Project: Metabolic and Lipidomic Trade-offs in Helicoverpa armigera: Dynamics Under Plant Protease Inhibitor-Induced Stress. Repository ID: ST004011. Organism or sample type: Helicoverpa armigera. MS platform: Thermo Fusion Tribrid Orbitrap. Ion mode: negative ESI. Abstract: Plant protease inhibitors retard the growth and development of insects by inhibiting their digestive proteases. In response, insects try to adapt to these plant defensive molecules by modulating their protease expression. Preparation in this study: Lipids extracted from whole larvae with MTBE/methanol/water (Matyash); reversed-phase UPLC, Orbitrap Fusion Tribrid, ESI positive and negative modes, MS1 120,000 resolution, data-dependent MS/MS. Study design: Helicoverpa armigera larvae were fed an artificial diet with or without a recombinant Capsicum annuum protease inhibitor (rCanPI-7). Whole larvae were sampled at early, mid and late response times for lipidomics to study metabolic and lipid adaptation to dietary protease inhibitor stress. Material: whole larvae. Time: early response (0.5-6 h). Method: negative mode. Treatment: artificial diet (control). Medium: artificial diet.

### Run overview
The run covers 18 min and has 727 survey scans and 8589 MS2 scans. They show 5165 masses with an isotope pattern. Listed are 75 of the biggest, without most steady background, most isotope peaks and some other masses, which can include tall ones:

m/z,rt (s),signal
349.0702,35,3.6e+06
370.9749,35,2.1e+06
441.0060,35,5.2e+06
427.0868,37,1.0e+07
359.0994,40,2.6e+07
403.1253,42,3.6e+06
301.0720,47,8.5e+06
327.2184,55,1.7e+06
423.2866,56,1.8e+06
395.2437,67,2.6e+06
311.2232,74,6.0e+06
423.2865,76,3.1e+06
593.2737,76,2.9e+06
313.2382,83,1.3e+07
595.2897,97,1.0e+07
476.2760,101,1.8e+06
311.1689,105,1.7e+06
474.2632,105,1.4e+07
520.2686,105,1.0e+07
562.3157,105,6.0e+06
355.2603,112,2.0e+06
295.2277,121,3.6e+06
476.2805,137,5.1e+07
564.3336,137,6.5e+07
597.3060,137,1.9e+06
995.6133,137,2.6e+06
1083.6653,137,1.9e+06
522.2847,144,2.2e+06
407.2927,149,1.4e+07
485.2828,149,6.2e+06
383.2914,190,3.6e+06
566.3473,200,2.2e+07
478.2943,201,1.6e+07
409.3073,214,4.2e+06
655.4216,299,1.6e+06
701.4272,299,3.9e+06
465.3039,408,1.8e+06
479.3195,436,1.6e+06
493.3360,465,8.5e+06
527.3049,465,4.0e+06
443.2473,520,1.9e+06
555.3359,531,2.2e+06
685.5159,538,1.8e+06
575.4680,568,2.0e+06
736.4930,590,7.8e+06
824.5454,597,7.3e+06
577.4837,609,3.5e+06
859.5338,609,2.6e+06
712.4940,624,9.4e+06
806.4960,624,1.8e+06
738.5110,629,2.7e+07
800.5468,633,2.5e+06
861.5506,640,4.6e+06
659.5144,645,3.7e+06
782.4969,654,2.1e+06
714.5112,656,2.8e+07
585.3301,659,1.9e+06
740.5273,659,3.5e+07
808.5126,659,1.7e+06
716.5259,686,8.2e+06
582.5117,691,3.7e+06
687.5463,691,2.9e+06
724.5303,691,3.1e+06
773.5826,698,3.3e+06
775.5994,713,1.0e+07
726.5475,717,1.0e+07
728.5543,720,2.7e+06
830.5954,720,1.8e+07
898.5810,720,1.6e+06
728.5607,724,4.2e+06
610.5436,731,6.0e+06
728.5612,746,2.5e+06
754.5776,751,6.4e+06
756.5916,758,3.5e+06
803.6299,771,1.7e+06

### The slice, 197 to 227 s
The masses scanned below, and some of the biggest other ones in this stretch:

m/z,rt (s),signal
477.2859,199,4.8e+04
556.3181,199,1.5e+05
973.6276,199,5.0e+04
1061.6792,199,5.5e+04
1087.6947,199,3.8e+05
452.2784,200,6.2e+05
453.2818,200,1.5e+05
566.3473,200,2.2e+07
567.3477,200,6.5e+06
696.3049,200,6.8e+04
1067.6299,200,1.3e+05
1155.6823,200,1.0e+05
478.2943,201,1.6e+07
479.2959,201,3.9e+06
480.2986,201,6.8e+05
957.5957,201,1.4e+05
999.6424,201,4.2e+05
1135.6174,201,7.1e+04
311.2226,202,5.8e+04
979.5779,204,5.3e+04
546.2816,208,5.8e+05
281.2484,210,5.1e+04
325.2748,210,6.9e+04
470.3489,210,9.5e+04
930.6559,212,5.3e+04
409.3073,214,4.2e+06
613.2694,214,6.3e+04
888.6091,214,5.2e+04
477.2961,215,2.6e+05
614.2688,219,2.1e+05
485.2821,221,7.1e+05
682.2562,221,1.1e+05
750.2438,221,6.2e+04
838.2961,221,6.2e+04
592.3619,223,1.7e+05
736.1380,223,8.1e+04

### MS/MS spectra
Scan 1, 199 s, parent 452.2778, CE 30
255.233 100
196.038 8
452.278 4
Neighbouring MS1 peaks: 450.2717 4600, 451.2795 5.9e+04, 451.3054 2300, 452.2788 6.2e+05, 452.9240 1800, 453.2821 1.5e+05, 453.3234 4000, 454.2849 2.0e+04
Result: Level 3: LPE 16:0 | C21H44NO7P | [M-H]-.
Peak assignments: 196.038: C5H11NO5P- | 255.233: C16H31O2- | 452.278: C21H43NO7P- precursor

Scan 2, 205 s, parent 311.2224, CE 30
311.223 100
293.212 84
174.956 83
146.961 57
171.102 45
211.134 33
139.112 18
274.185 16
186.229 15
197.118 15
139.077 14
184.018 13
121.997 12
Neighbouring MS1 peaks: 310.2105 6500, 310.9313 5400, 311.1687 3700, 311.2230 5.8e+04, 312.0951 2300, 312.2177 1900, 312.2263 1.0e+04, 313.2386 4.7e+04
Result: Best ion formula, uncertain: C18H31O4-.
Peak assignments: 139.077: C8H11O2- | 139.112: C9H15O- | 171.102: C9H15O3- | 197.118: C11H17O3- | 211.134: C12H19O3- | 293.212: C18H29O3- (H2O lost) | 311.223: C18H31O4- precursor

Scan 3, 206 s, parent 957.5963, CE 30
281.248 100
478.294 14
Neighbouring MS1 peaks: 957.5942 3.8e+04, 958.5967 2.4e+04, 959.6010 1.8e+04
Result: Best ion formula, uncertain: C46H91N2O14P2-. Likely class: Glycerophospholipids.
Peak assignments: 281.248: C18H33O2-

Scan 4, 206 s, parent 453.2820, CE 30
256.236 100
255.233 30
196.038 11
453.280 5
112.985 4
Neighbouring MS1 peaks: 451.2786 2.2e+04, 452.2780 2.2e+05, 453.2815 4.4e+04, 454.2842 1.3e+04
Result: Composition C21H43NO7P-; not identified further. What was isolated is the M+1 isotope of that ion.

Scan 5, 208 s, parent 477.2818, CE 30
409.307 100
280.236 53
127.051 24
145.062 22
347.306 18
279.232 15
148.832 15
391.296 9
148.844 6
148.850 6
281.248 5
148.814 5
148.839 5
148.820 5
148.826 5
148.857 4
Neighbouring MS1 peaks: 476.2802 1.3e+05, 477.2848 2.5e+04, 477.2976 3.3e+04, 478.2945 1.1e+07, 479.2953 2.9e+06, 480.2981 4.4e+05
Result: Composition C23H43NO7P-; not identified further. What was isolated is the M+1 isotope of that ion. The spectrum may be mixed.

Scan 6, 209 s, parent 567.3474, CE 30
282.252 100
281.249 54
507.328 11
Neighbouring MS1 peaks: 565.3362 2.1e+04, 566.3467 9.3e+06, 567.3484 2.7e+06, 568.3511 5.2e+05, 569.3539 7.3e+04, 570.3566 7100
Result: Best ion formula, uncertain: C27H53NO9P-. What was isolated is the M+1 isotope of that ion.

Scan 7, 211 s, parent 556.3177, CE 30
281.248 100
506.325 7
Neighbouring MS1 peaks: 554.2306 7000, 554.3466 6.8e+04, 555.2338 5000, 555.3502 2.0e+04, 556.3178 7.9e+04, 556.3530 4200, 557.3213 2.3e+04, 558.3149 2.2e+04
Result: Tentatively the lipid LPC 18:1 (C26H52NO7P, [M+Cl]-). This scan alone may not settle the call.
Peak assignments: 281.248: C18H33O2-

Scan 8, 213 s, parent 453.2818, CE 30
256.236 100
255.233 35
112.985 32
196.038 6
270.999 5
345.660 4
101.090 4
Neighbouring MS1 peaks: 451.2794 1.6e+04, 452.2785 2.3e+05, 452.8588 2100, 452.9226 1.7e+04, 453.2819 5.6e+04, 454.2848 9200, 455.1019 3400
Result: Composition C21H43NO7P-; not identified further. What was isolated is the M+1 isotope of that ion.

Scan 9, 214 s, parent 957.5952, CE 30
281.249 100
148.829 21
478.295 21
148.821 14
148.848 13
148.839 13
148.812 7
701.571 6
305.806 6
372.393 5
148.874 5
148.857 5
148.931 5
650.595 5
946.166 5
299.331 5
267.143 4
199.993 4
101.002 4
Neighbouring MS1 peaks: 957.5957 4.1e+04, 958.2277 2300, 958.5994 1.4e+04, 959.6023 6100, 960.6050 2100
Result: Best ion formula, uncertain: C46H91N2O14P2-. This scan alone may not settle the call.
Peak assignments: 281.249: C18H33O2- | 299.331: C20H43O-

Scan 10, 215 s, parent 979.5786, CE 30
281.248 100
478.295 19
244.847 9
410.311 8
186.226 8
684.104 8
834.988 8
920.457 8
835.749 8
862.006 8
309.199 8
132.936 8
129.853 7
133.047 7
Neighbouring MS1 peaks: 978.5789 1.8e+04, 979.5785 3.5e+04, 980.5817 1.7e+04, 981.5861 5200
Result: Best ion formula, uncertain: C46H90N2NaO14P2-. Another ion of the same compound would help confirm this.
Peak assignments: 281.248: C18H33O2-

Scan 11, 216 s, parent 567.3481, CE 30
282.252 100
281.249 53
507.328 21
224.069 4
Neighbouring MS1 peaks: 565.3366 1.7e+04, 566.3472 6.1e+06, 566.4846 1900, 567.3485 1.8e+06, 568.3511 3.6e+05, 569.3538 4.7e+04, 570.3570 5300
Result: Best ion formula, uncertain: C27H53NO9P-. What was isolated is the M+1 isotope of that ion.

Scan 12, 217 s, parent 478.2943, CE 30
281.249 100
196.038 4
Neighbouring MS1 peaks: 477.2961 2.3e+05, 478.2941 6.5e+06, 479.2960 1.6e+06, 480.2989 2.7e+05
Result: Tentatively the lipid LPE 18:1 (C23H46NO7P, [M-H]-).
Peak assignments: 196.038: C5H11NO5P- | 281.249: C18H33O2-

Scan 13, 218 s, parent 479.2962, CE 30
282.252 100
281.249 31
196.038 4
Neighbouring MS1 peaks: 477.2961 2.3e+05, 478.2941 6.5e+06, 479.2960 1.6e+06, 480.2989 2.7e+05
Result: Composition C23H45NO7P-; not identified further. What was isolated is the M+1 isotope of that ion.

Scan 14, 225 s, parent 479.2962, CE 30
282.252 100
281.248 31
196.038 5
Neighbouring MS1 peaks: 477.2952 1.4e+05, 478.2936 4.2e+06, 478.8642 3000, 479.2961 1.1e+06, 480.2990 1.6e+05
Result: Composition C23H45NO7P-; not identified further. What was isolated is the M+1 isotope of that ion.

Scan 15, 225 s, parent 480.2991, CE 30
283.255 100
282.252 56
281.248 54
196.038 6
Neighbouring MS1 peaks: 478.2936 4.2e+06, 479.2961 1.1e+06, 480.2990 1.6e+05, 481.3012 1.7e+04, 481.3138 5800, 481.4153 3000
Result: Tentatively the lipid LPE 18:1 (C23H46NO7P, [M-H]-). What was isolated is the M+2 isotope of that ion.

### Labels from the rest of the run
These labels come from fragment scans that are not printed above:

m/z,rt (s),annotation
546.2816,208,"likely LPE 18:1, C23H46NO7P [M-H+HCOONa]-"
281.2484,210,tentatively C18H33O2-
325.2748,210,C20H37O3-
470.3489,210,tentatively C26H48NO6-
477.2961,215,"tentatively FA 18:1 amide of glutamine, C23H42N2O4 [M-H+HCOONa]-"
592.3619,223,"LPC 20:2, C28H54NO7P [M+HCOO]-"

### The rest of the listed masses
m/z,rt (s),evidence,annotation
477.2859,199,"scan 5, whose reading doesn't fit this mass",unknown
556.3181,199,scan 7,"tentatively LPC 18:1, C26H52NO7P [M+Cl]-"
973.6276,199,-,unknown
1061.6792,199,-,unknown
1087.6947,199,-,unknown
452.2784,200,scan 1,"LPE 16:0, C21H44NO7P [M-H]-"
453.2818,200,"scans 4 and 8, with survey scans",probably an isotope peak of 452.2784
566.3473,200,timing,probably [M+HCOO]- of the molecule that gives 556.3181 (tentatively LPC 18:1)
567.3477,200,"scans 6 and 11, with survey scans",probably an isotope peak of 566.3473
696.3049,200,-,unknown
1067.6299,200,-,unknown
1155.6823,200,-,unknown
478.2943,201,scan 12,"tentatively LPE 18:1, C23H46NO7P [M-H]-"
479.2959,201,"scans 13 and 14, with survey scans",probably an isotope peak of 478.2943
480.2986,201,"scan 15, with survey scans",probably an isotope peak of 478.2943
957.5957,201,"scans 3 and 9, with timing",probably [2M-H]- of the molecule that gives 478.2943 (tentatively LPE 18:1)
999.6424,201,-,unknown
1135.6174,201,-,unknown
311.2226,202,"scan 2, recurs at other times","tentatively C18H31O4- (perhaps background, or a peak's tail)"
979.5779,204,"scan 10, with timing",probably [2M+Na-2H]- of the molecule that gives 546.2816 (likely LPE 18:1)
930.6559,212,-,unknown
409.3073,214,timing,probably [M-H]- of the molecule that gives 477.2961 (tentatively FA 18:1 amide of glutamine)
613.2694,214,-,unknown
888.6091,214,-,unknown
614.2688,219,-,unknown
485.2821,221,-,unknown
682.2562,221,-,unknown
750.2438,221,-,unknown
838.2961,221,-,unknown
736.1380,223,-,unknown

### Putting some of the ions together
- At 199 s, 2 masses probably come from one molecule, tentatively LPC 18:1 (C26H52NO7P): 556.3181 [M+Cl]- and 566.3473 [M+HCOO]-.
- At 201 s, 2 masses probably come from one molecule, tentatively LPE 18:1 (C23H46NO7P): 478.2943 [M-H]- and 957.5957 [2M-H]-.
- At 208 s, 2 masses probably come from one molecule, likely LPE 18:1 (C23H46NO7P): 546.2816 [M-H+HCOONa]- and 979.5779 [2M+Na-2H]-.
- At 215 s, 2 masses probably come from one molecule, tentatively FA 18:1 amide of glutamine (C23H42N2O4): 477.2961 [M-H+HCOONa]- and 409.3073 [M-H]-.